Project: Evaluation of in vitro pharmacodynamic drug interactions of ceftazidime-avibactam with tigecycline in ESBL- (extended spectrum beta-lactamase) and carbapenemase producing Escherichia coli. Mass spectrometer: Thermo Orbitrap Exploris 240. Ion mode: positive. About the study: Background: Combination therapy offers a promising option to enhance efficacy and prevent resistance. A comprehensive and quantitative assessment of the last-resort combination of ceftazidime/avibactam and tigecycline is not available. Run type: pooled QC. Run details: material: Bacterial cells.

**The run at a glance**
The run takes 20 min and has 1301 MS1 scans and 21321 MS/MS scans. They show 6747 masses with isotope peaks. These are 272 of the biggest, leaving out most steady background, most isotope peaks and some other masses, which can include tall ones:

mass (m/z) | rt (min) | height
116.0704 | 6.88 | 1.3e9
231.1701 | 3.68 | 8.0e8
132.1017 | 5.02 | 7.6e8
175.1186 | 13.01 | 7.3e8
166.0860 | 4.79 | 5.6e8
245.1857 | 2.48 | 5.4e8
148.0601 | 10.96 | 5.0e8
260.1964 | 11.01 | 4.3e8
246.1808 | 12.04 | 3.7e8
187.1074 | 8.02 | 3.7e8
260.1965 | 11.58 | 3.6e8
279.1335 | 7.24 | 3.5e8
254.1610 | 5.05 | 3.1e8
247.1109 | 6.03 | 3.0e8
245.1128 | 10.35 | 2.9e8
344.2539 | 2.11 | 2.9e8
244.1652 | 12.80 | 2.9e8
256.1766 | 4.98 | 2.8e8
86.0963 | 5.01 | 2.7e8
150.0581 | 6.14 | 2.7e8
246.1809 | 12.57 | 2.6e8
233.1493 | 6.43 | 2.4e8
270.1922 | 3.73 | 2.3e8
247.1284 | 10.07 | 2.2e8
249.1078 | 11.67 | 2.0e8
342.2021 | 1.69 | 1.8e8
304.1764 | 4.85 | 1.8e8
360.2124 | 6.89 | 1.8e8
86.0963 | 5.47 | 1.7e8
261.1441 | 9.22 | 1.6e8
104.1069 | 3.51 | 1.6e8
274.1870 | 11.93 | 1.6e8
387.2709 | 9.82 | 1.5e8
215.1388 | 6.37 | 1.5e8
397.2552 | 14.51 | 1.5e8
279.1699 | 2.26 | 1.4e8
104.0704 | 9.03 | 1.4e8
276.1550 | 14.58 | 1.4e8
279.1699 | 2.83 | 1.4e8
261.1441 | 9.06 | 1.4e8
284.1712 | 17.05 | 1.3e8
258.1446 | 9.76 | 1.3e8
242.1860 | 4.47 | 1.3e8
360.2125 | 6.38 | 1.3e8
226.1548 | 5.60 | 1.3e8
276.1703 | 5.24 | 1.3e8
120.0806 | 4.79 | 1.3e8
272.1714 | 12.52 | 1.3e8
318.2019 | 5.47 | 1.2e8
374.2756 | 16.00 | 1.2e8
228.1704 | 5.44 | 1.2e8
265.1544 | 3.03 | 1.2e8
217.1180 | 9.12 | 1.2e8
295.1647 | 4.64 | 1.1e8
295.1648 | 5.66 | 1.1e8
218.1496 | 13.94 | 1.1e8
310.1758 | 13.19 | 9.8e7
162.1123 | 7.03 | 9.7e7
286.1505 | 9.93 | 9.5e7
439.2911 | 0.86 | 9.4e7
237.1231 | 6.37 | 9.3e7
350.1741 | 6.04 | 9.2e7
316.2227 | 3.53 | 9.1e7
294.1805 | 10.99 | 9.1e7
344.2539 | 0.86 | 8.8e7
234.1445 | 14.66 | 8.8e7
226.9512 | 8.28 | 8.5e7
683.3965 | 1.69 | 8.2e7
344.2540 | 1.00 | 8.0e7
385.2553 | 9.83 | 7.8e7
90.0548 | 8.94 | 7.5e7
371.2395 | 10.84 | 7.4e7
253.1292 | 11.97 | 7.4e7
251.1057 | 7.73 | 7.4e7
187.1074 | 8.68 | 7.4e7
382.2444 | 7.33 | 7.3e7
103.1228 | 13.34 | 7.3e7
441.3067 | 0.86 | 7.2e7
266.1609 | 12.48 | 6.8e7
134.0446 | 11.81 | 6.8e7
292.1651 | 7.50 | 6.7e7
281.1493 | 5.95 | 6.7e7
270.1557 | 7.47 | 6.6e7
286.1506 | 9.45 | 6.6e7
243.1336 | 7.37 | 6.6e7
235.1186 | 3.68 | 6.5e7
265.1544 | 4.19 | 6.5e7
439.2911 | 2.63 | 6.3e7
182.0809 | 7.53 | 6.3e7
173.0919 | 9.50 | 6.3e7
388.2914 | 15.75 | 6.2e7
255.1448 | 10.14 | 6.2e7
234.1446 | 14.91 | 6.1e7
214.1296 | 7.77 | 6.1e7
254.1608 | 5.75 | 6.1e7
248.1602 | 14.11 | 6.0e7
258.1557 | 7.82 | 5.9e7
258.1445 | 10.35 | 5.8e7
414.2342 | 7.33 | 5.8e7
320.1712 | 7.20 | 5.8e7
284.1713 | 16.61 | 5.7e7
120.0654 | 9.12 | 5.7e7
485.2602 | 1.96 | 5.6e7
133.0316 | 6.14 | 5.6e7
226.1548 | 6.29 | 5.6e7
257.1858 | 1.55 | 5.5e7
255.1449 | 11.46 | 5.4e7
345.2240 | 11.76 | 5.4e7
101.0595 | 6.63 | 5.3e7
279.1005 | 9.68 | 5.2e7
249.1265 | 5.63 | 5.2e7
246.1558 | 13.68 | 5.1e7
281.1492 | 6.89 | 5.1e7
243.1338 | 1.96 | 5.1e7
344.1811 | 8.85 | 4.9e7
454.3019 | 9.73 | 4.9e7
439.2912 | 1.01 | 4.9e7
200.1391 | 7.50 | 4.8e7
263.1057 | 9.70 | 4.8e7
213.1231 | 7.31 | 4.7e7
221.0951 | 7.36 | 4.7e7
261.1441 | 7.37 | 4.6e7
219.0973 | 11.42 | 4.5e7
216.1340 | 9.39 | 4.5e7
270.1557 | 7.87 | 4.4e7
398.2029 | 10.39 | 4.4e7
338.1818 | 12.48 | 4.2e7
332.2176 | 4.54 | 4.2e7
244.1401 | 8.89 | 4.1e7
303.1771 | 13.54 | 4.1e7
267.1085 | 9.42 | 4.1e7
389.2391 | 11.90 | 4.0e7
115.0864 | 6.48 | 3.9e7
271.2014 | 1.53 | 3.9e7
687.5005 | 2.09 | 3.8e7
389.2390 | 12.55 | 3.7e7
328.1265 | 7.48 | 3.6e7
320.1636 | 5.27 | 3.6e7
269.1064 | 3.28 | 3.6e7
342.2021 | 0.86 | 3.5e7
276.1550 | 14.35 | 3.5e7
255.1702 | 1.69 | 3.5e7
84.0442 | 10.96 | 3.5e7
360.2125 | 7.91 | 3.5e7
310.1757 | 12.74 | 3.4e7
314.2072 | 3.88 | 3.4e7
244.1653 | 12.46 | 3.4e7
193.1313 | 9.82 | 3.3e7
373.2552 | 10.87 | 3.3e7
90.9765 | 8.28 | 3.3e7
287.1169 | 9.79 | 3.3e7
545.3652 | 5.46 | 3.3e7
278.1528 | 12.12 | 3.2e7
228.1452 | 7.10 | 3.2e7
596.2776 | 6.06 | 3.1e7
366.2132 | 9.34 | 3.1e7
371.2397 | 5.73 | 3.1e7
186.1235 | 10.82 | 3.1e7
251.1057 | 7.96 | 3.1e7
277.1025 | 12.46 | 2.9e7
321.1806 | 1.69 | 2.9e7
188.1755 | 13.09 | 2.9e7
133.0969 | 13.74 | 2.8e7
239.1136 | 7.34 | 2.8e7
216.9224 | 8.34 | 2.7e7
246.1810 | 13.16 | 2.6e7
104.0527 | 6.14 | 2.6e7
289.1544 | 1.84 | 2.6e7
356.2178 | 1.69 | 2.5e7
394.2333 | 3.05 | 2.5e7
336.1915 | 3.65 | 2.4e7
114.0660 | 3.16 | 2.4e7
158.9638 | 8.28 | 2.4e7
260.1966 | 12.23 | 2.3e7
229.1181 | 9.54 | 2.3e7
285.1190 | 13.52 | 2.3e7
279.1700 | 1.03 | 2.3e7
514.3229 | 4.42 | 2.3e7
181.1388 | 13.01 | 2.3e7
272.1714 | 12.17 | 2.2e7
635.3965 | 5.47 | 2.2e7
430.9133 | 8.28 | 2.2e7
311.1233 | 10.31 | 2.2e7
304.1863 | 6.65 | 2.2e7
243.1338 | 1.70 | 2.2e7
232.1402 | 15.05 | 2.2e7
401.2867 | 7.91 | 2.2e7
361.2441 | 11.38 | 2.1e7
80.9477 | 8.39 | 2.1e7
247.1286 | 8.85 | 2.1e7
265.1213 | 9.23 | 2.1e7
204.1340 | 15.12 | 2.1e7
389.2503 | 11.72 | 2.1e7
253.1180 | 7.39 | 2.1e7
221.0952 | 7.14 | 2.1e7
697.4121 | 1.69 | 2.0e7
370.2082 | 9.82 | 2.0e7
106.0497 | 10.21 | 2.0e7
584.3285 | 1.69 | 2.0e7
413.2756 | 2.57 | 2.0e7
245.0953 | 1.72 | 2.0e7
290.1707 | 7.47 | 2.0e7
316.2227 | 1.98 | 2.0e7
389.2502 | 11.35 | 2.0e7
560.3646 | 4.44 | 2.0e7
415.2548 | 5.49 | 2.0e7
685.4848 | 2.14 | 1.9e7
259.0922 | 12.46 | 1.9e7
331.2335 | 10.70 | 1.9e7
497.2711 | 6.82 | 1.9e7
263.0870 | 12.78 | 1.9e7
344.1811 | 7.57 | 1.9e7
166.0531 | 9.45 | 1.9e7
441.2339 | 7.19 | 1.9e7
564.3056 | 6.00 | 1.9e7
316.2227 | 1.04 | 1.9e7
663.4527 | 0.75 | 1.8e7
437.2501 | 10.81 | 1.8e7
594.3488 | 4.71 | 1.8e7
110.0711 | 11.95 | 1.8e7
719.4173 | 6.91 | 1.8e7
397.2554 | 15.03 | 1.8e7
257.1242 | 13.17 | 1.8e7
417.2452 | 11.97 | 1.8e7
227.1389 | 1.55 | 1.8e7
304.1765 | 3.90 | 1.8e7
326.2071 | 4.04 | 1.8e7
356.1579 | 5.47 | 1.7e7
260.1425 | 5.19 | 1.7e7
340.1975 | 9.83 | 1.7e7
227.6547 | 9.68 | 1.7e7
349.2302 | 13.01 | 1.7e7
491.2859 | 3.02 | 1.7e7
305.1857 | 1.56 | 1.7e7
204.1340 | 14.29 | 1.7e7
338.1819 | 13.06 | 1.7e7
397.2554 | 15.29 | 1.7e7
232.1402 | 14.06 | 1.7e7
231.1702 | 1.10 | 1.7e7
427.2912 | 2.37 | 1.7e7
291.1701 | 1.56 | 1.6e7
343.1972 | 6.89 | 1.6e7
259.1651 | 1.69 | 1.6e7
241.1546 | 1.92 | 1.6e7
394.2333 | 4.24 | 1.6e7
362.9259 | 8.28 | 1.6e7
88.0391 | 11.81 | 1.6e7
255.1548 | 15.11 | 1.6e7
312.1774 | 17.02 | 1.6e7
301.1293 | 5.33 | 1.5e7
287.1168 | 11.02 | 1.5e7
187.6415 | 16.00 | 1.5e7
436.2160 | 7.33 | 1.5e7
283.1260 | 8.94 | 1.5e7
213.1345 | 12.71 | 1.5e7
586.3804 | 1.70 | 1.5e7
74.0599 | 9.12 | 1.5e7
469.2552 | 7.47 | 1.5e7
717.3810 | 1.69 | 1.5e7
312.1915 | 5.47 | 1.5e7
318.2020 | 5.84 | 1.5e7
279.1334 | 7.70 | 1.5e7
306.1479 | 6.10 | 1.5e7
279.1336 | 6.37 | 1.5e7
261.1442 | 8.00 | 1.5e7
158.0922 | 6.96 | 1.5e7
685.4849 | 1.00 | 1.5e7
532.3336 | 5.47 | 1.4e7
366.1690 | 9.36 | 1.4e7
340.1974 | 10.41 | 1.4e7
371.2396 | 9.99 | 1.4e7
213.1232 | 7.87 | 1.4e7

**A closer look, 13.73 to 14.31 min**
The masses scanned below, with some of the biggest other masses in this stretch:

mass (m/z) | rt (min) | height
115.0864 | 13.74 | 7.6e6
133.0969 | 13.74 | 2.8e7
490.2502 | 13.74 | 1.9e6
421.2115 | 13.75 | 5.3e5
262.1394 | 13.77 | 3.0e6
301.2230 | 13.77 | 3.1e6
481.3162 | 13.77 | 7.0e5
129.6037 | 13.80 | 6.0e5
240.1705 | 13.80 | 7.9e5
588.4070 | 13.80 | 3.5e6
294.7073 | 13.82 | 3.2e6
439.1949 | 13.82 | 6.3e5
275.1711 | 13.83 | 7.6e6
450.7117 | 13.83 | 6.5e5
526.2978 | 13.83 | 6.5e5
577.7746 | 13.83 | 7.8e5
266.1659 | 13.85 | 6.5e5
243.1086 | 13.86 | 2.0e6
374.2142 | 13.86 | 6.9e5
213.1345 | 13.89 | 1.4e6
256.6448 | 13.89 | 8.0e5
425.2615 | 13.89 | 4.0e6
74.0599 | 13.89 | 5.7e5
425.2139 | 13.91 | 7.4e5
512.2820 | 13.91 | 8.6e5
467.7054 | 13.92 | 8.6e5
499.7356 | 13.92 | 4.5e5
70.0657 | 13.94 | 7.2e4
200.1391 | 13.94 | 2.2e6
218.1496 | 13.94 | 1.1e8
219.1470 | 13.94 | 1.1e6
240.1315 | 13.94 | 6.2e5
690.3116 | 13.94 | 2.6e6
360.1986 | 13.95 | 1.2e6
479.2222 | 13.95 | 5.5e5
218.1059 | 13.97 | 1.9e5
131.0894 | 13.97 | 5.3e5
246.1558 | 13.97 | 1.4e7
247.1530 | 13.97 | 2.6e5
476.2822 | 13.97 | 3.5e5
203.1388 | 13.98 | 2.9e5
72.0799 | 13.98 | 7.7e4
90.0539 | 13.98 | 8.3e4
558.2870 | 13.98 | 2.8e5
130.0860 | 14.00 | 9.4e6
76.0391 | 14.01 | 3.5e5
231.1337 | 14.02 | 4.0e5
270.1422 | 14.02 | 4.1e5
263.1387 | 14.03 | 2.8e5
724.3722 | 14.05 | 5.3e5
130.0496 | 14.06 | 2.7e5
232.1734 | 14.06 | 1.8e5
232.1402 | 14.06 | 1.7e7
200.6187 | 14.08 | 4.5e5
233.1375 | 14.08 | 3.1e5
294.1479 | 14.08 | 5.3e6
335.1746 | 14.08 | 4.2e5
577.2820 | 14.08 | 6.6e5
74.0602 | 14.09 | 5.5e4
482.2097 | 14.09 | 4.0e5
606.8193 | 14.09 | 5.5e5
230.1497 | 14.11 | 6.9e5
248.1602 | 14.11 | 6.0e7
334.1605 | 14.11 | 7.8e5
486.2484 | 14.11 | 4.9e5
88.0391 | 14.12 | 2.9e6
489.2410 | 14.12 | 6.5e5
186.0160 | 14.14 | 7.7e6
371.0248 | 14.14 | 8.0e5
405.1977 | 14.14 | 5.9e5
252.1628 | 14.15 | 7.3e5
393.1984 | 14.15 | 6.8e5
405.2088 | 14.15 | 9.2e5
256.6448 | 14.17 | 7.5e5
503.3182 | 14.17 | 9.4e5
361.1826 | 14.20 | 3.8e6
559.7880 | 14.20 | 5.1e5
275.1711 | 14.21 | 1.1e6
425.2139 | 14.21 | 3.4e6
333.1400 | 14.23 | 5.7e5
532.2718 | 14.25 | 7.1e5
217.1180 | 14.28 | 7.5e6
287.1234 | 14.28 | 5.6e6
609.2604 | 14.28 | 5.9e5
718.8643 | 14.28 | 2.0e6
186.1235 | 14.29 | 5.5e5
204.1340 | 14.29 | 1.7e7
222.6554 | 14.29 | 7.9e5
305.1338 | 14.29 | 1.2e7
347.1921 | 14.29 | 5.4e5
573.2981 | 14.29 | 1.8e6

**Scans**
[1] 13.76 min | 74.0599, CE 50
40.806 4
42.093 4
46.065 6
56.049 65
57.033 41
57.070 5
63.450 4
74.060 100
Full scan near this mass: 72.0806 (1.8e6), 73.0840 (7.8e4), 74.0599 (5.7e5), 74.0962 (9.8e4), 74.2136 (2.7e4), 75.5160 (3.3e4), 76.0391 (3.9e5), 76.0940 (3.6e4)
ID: Likely formula C3H7NO ([M+H]+, ion C3H8NO+). Estimated probability 0.89.
Fragment ions: 46.065 = C2H8N+; 56.049 = C3H6N+; 57.033 = C3H5O+; 74.060 = C3H8NO+ (precursor)
Structure candidates for C3H7NO [M+H]+, most likely first: Aminoacetone, CC(=O)CN: 0.39; Propanamide, CCC(N)=O: 0.09; 2-aminoprop-2-en-1-ol, C=C(N)CO: 0.03; not listed: 0.49

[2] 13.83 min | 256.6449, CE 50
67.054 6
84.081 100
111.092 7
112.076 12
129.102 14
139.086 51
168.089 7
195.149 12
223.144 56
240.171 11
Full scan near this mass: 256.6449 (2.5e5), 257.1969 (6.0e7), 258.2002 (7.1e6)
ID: No formula scored well. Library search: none.

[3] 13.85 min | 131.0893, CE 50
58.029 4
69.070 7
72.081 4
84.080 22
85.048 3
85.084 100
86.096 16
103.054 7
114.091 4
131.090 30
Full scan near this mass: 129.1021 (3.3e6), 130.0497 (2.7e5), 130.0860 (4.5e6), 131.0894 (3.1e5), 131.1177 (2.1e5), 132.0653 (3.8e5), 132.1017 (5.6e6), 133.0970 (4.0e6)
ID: Ion formula C6H12NO2+; adduct and structure open. The selected precursor is its M+1 isotope peak.

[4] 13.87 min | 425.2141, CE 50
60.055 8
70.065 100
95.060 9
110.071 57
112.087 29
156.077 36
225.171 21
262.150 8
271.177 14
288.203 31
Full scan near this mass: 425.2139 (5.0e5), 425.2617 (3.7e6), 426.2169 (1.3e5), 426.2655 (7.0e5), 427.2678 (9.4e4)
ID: Likely formula C18H28N6O6 ([M+H]+, ion C18H29N6O6+). Estimated probability 0.93.
Fragment ions: 70.065 = C4H8N+; 95.060 = C5H7N2+; 110.071 = C5H8N3+; 112.087 = C5H10N3+; 156.077 = C6H10N3O2+; 225.171 = C11H21N4O+; 262.150 = C9H20N5O4+; 271.177 = C12H23N4O3+; 288.203 = C12H26N5O3+

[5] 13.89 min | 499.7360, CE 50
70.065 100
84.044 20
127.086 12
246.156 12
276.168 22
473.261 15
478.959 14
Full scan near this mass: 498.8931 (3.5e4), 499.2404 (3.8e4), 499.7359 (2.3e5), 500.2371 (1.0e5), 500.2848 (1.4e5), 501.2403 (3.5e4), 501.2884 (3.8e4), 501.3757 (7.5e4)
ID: By mass alone: 127.086 C6H11N2O+, 84.044 C4H6NO+, 70.065 C4H8N+. Often a marker: 84.044 (glutamate or glutamine fragment), 70.065 (proline immonium); isomers are possible. No formula scored well. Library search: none.

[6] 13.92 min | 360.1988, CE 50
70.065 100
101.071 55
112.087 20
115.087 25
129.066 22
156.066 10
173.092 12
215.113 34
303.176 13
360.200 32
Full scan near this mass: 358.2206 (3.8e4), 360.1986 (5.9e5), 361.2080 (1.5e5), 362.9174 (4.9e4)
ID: Likely formula C13H25N7O5 ([M+H]+, ion C13H26N7O5+). Estimated probability 0.95. Likely class: Polypeptides.
Fragment ions: 70.065 = C4H8N+; 101.071 = C4H9N2O+; 112.087 = C5H10N3+; 115.087 = C5H11N2O+; 129.066 = C5H9N2O2+; 156.066 = C7H10NO3+; 173.092 = C7H13N2O3+; 215.113 = C8H15N4O3+; 360.200 = C13H26N7O5+ (precursor)

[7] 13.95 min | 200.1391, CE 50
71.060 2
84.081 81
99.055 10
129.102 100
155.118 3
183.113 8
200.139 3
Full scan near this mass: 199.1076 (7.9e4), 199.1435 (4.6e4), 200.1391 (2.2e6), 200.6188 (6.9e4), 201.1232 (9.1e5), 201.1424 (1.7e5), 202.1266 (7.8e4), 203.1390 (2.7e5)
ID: Ion formula C9H18N3O2+; adduct and structure open. Estimated probability 0.99.
Fragment ions: 84.081 = C5H10N+; 99.055 = C4H7N2O+; 129.102 = C6H13N2O+; 183.113 = C9H15N2O2+; 200.139 = C9H18N3O2+ (precursor)

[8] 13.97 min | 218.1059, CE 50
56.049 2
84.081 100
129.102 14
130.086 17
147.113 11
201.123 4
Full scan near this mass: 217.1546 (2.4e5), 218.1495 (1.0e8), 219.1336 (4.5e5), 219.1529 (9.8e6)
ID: By mass alone: 129.102 C6H13N2O+, 84.081 C5H10N+. Often a marker: 84.081 (lysine or pipecolate immonium); isomers are possible. No formula scored well. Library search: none. The spectrum may be mixed.

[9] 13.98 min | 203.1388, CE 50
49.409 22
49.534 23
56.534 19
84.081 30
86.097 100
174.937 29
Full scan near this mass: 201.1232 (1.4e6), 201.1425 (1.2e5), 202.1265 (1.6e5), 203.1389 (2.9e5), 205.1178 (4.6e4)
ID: Likely formula C9H18N2O3 ([M+H]+, ion C9H19N2O3+). Estimated probability 0.76.
Fragment ions: 84.081 = C5H10N+; 86.097 = C5H12N+
Structure candidates for C9H18N2O3 [M+H]+, most likely first: Leu-ala, CC(C)CC(N)C(=O)NC(C)C(=O)O: 0.15; Ala-Ile, CCC(C)C(NC(=O)C(C)N)C(=O)O: 0.04; Ala-Leu, CC(C)CC(NC(=O)C(C)N)C(=O)O: 0.04; H-ile-ala-oh, CCC(C)C(N)C(=O)NC(C)C(=O)O: 0.03; not listed: 0.74

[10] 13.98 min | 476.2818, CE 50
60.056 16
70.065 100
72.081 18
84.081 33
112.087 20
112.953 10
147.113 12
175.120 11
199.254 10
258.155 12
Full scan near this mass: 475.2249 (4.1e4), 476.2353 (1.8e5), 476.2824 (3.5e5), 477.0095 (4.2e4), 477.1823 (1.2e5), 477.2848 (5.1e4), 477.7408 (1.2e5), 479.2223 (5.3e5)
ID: Ion formula probably C19H38N7O7+. Estimated probability 0.51.
Fragment ions: 70.065 = C4H8N+; 72.081 = C4H10N+; 84.081 = C5H10N+; 112.087 = C5H10N3+; 147.113 = C6H15N2O2+; 175.120 = C6H15N4O2+; 258.155 = C10H20N5O3+

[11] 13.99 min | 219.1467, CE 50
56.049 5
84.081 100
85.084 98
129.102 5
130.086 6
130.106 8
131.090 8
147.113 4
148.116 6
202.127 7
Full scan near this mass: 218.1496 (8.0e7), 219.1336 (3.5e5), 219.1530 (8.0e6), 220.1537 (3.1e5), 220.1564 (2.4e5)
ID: By mass alone: 130.086 C6H12NO2+, 129.102 C6H13N2O+, 84.081 C5H10N+. Often a marker: 84.081 (lysine or pipecolate immonium); isomers are possible. No formula scored well. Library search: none. The spectrum may be mixed.

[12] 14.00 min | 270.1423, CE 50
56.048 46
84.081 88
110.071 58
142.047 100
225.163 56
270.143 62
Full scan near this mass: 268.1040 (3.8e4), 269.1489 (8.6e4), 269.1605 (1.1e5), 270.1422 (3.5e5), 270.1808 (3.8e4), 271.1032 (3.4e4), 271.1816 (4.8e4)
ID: Ion formula probably C10H21N3NaO4+. Estimated probability 0.83. Likely class: Carboxylic acids and derivatives. A better scan would help confirm this.
Fragment ions: 84.081 = C5H10N+; 110.071 = C5H8N3+; 142.047 = C4H9NNaO3+; 270.143 = C10H21N3NaO4+ (precursor)
Structure candidates for C10H21N3O4 [M+Na]+, most likely first: Lysyl threonine, CC(O)C(NC(=O)C(N)CCCCN)C(=O)O: 0.10; not listed: 0.90

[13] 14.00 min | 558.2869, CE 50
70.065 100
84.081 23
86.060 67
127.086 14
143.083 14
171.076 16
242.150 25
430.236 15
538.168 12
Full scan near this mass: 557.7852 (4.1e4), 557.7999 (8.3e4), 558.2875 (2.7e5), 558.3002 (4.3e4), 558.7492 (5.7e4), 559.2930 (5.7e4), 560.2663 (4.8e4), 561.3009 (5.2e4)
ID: [M+H]+ of C23H39N7O9; a weak lead is NCCCCC(NC(=O)C1CCCN1C(=O)CNC(=O)C1CC(O)CN1C(=O)C(CO)NC(=O)CN)C(=O)O or something close to it. Estimated probability 0.51.
Fragment ions: 70.065 = C4H8N+; 84.081 = C5H10N+; 86.060 = C4H8NO+; 127.086 = C6H11N2O+; 171.076 = C7H11N2O3+; 242.150 = C11H20N3O3+

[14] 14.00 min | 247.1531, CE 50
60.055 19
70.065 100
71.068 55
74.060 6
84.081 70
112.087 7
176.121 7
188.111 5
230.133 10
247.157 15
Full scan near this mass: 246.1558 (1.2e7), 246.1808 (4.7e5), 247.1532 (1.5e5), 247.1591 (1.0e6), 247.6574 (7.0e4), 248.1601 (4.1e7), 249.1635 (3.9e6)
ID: By mass alone: 112.087 C5H10N3+, 84.081 C5H10N+, 74.060 C3H8NO+, 70.065 C4H8N+. Often a marker: 84.081 (lysine or pipecolate immonium), 70.065 (proline immonium); isomers are possible. No formula scored well. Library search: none. The spectrum may be mixed.

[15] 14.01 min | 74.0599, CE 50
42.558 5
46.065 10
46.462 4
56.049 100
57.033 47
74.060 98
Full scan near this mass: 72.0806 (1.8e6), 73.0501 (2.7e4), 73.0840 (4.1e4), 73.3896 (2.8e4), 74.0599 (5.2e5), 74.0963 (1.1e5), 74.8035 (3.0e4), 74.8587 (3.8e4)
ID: Ion formula C3H8NO+; adduct and structure open. Possibly formed in the source. Estimated probability 1.00.
Fragment ions: 46.065 = C2H8N+; 56.049 = C3H6N+; 57.033 = C3H5O+; 74.060 = C3H8NO+ (precursor)

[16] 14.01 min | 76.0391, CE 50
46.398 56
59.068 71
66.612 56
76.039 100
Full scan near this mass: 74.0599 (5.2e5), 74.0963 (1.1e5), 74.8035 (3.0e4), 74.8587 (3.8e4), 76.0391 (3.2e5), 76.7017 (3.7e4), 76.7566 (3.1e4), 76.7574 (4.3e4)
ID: Ion formula probably C2H6NO2+. A better scan would help confirm this. Much of the strong signal is not assigned to this ion.

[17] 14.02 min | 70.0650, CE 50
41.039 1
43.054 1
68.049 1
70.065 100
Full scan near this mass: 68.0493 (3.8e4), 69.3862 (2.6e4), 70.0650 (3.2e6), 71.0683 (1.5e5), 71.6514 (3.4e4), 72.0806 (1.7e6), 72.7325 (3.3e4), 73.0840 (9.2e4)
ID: Comes out with scan 6, which has this ion among its fragments, so it may be a piece formed before the scan. Going by this scan only: Ion formula C4H8N+; adduct and structure open. Possibly formed in the source. Estimated probability 0.99.
Fragment ions: 41.039 = C3H5+; 43.054 = C3H7+; 70.065 = C4H8N+ (precursor)

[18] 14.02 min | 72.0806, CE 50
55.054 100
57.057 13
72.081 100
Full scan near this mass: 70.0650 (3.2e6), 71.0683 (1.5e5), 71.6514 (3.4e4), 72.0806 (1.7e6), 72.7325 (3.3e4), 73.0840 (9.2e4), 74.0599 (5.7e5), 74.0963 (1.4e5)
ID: Ion formula C4H10N+; adduct and structure open. Possibly formed in the source. Estimated probability 1.00.
Fragment ions: 55.054 = C4H7+; 72.081 = C4H10N+ (precursor)

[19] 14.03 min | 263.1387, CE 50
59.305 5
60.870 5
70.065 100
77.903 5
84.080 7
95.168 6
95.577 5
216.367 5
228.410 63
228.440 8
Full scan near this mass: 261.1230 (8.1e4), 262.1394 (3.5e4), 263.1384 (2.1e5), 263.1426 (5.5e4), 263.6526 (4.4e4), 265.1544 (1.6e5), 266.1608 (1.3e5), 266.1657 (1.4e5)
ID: Likely formula C14H18N2O3 ([M+H]+, ion C14H19N2O3+). Estimated probability 0.72.
Fragment ions: 70.065 = C4H8N+; 84.080 = C5H10N+

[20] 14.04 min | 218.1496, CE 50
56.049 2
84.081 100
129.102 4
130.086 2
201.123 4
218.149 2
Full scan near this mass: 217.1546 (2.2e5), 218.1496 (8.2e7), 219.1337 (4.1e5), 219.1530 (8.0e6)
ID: Ion formula C9H20N3O3+; adduct and structure open. Estimated probability 1.00. Likely class: Carboxylic acids and derivatives.
Fragment ions: 84.081 = C5H10N+; 129.102 = C6H13N2O+; 218.149 = C9H20N3O3+ (precursor)

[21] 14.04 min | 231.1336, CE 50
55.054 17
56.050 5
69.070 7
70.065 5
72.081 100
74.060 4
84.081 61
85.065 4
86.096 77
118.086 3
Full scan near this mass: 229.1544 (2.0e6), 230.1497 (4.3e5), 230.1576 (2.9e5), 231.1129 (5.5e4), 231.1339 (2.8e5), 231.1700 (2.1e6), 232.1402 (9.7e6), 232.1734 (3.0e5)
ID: Ion formula C10H19N2O4+; adduct and structure open. Estimated probability 0.99. Likely class: Carboxylic acids and derivatives.
Fragment ions: 55.054 = C4H7+; 56.050 = C3H6N+; 69.070 = C5H9+; 70.065 = C4H8N+; 72.081 = C4H10N+; 84.081 = C5H10N+; 85.065 = C5H9O+; 86.096 = C5H12N+

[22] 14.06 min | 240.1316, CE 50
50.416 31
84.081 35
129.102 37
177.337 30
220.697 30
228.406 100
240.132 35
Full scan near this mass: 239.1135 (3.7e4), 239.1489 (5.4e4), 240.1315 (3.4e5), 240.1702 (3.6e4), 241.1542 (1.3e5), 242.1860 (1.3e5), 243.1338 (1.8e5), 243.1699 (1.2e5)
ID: Ion formula C9H19N3NaO3+; adduct and structure open. Another ion of the same compound would help confirm this. Much of the strong signal is not assigned to this ion.

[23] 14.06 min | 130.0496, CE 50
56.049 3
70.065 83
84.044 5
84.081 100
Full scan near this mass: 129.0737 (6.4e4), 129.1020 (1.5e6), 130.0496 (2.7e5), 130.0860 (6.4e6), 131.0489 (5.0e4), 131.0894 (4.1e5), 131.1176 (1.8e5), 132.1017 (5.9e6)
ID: Ion formula probably C5H8NO3+. Possibly formed in the source. The spectrum may be mixed.

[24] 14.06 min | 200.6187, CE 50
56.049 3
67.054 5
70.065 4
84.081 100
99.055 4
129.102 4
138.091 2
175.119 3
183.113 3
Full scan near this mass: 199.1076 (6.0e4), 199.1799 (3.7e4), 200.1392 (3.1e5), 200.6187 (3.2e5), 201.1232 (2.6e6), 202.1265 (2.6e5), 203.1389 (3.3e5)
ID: No formula scored well. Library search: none.

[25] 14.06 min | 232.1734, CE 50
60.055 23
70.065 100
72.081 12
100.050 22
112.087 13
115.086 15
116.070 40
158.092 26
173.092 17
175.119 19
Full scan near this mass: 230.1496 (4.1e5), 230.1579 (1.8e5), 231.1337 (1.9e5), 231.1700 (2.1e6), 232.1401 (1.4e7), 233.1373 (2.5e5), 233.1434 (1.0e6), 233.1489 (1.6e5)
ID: Likely formula C11H22N2O3 ([M+H]+, ion C11H23N2O3+). Estimated probability 0.82. Likely class: Carboxylic acids and derivatives. The selected precursor is its M+1 isotope peak. The spectrum may be mixed.

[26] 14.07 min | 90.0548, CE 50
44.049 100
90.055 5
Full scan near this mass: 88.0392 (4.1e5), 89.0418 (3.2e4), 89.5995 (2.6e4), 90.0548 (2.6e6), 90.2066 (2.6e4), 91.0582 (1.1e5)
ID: Likely formula C3H7NO2 ([M+H]+, ion C3H8NO2+). Estimated probability 0.76.
Fragment ions: 44.049 = C2H6N+; 90.055 = C3H8NO2+ (precursor)
Structure candidates for C3H7NO2 [M+H]+, most likely first: Alanine, CC(N)C(=O)O: 0.34; Sarcosine, CNCC(=O)O: 0.04; beta-Alanine, NCCC(=O)O: 0.04; not listed: 0.58

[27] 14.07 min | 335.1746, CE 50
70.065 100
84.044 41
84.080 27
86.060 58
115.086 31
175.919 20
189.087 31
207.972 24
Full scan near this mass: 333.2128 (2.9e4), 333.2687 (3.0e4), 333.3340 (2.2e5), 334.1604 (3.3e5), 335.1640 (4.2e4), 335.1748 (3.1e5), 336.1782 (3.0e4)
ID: Ion formula probably C21H23N2O2+. Estimated probability 0.57.
Fragment ions: 70.065 = C4H8N+; 84.044 = C4H6NO+; 84.080 = C5H10N+; 86.060 = C4H8NO+; 115.086 = C5H11N2O+

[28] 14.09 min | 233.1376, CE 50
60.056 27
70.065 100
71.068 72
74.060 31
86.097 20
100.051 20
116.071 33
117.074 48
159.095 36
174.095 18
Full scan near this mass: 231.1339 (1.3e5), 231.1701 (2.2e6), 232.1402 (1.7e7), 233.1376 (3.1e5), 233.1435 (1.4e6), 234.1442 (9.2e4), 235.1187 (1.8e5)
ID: By mass alone: 100.051 C3H6N3O+, 86.097 C5H12N+, 74.060 C3H8NO+, 70.065 C4H8N+. Often a marker: 86.097 (leucine or isoleucine immonium), 70.065 (proline immonium); isomers are possible. No formula scored well. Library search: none. The spectrum may be mixed.

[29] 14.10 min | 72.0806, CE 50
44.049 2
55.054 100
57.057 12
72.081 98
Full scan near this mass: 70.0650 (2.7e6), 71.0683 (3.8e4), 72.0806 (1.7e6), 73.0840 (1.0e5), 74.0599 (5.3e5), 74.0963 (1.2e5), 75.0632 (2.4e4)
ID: Ion formula C4H10N+; adduct and structure open. Estimated probability 1.00.
Fragment ions: 55.054 = C4H7+; 72.081 = C4H10N+ (precursor)

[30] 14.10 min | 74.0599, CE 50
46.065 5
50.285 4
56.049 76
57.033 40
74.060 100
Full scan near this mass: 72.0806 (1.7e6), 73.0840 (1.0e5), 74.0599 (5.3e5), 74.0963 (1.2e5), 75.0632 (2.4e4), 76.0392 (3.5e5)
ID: Ion formula C3H8NO+; adduct and structure open. Possibly formed in the source. Estimated probability 1.00.
Fragment ions: 46.065 = C2H8N+; 56.049 = C3H6N+; 57.033 = C3H5O+; 74.060 = C3H8NO+ (precursor)

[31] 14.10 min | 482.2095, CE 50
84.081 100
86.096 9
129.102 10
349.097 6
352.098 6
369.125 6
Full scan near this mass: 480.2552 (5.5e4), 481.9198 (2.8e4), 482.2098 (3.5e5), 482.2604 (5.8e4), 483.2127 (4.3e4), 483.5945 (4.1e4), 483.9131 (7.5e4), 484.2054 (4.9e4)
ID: By mass alone: 129.102 C6H13N2O+, 86.096 C5H12N+, 84.081 C5H10N+. Often a marker: 84.081 (lysine or pipecolate immonium); isomers are possible. Tentative formulas, best first: C17H32N5O11+, score 0.09. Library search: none.

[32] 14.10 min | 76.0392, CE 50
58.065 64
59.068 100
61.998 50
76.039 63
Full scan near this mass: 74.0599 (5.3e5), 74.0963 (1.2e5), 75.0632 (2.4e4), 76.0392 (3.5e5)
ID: Ion formula probably C2H6NO2+. Much of the strong signal is not assigned to this ion.

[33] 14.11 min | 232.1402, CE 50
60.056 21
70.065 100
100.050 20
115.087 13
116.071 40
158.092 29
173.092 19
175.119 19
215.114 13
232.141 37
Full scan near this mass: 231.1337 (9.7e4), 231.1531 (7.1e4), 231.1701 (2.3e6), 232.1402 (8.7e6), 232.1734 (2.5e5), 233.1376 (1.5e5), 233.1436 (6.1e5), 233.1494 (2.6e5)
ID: [M+H]+ of C8H17N5O3; a weak lead is Gly-Arg, N=C(N)NCCCC(NC(=O)CN)C(=O)O or something close to it. Estimated probability 0.66. Likely class: Carboxylic acids and derivatives.
Fragment ions: 70.065 = C4H8N+; 100.050 = C3H6N3O+; 115.087 = C5H11N2O+; 116.071 = C5H10NO2+; 158.092 = C6H12N3O2+; 173.092 = C7H13N2O3+; 175.119 = C6H15N4O2+; 215.114 = C8H15N4O3+; 232.141 = C8H18N5O3+ (precursor)

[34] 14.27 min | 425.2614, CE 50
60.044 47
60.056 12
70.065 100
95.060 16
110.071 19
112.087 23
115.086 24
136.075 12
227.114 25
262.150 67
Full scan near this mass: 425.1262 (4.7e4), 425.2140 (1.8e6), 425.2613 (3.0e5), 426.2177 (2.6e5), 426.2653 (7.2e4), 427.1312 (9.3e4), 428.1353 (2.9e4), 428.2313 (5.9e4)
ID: Ion formula probably C18H33N8O4+. The call may need more than this one scan. Estimated probability 0.66. The spectrum may be mixed.
Fragment ions: 60.044 = C2H6NO+; 70.065 = C4H8N+; 95.060 = C5H7N2+; 110.071 = C5H8N3+; 112.087 = C5H10N3+; 115.086 = C5H11N2O+; 136.075 = C8H10NO+; 227.114 = C9H15N4O3+; 262.150 = C9H20N5O4+
Structure candidates for C18H32N8O4 [M+H]+, most likely first: CC(C)CC(NC(=O)C(N)Cc1cnc[nH]1)C(=O)NC(CCCN=C(N)N)C(=O)O: 0.10; histidylisoleucylarginine, CCC(C)C(NC(=O)C(N)Cc1cnc[nH]1)C(=O)NC(CCCN=C(N)N)C(=O)O: 0.07; not listed: 0.83

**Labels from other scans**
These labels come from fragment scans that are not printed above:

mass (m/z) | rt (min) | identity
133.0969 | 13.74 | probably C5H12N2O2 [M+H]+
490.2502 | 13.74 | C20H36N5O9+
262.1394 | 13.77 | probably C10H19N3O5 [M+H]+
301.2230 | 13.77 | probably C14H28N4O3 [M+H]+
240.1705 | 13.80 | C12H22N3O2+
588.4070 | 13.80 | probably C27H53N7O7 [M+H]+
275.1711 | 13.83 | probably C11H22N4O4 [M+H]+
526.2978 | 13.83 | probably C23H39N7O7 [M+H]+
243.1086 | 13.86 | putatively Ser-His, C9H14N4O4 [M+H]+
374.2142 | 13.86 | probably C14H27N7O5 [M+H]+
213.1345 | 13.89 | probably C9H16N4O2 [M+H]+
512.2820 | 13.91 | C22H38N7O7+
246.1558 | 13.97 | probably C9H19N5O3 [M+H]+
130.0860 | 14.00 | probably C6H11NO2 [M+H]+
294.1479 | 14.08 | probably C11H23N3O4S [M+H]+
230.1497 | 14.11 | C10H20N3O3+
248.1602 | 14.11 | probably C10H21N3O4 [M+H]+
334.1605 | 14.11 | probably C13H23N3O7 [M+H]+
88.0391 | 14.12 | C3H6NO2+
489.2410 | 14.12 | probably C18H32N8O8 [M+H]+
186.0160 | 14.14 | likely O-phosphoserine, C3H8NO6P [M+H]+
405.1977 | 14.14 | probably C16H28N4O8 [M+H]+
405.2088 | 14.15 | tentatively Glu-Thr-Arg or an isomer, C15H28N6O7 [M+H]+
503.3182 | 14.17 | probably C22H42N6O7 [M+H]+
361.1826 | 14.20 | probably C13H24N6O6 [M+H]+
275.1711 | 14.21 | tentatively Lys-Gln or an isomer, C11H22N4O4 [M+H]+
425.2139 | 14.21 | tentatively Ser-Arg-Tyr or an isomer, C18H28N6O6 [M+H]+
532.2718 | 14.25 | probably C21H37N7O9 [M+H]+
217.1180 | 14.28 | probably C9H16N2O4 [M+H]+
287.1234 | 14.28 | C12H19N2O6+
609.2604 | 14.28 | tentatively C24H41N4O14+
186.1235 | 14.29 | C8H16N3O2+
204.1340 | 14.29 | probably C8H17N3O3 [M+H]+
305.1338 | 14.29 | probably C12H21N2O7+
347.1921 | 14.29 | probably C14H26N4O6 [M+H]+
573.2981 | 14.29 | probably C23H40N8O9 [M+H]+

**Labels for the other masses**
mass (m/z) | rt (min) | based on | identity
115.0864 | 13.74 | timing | probably [M+H-H2O]+ of the molecule that gives 133.0969 (C5H12N2O2)
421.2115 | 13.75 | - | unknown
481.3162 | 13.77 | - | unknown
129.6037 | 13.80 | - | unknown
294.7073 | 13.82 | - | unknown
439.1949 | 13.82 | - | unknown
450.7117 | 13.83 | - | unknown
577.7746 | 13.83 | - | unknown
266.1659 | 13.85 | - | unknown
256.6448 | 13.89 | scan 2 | unknown
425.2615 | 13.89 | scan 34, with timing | probably [2M+H]+ of the molecule that gives 213.1345 (C9H16N4O2)
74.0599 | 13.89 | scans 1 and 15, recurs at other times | probably C3H7NO [M+H]+ (perhaps background, or a peak's tail)
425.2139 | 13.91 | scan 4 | probably C18H28N6O6 [M+H]+
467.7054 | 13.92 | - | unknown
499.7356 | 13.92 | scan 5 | unknown
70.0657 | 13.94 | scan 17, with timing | C4H8N+, probably an in-source fragment of the molecule that gives 360.1986 (C13H25N7O5)
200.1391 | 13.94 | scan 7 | C9H18N3O2+
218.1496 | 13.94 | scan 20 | C9H20N3O3+
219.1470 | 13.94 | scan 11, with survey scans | probably an isotope peak of 218.1496
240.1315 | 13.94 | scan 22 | probably C9H19N3NaO3+ (the spectrum may be mixed)
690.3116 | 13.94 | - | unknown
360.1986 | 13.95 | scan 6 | probably C13H25N7O5 [M+H]+
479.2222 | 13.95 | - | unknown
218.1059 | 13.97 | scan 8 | unknown
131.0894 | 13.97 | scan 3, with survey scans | probably an isotope peak of 130.0860
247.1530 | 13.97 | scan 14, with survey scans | probably an isotope peak of 246.1558
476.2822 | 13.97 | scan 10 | tentatively C19H38N7O7+
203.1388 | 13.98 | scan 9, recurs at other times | probably C9H18N2O3 [M+H]+ (perhaps background, or a peak's tail)
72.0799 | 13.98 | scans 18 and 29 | C4H10N+
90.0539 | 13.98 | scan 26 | probably C3H7NO2 [M+H]+
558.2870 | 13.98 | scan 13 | tentatively NCCCCC(NC(=O)C1CCCN1C(=O)CNC(=O)C1CC(O)CN1C(=O)C(CO)NC(=O)CN)C(=O)O or an isomer, C23H39N7O9 [M+H]+
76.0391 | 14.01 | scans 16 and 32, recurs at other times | tentatively C2H6NO2+ (the spectrum may be mixed) (perhaps background, or a peak's tail)
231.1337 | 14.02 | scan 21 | C10H19N2O4+
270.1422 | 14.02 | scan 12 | tentatively C10H21N3NaO4+
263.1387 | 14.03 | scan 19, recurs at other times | probably C14H18N2O3 [M+H]+ (perhaps background, or a peak's tail)
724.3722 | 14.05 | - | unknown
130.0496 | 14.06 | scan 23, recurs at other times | tentatively C5H8NO3+ (the spectrum may be mixed) (perhaps background, or a peak's tail)
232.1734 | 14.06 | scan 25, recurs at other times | perhaps an isotope peak of C11H23N2O3+ (perhaps background, or a peak's tail)
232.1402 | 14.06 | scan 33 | tentatively Gly-Arg or an isomer, C8H17N5O3 [M+H]+
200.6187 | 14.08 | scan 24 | unknown
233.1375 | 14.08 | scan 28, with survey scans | probably an isotope peak of 232.1402
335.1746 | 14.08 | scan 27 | tentatively C21H23N2O2+
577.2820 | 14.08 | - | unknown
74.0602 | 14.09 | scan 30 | C3H8NO+
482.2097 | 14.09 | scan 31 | unknown
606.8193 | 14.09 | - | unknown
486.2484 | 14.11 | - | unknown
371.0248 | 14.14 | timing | probably [2M+H]+ of the molecule that gives 186.0160 (likely O-phosphoserine)
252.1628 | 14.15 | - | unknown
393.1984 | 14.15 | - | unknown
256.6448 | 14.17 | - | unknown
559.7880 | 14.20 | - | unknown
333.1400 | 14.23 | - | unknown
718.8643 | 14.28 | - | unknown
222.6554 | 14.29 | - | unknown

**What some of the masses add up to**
- At 13.74 min, 2 masses probably come from one molecule, C5H12N2O2: 133.0969 [M+H]+ and 115.0864 [M+H-H2O]+.
- At 13.89 min, 2 masses probably come from one molecule, C9H16N4O2: 213.1345 [M+H]+ and 425.2615 [2M+H]+.
- At 13.95 min, 2 masses probably come from one molecule, C13H25N7O5: 360.1986 [M+H]+ and 70.0657 fragment.
- At 14.14 min, 2 masses probably come from one molecule, likely O-phosphoserine (C3H8NO6P): 186.0160 [M+H]+ and 371.0248 [2M+H]+.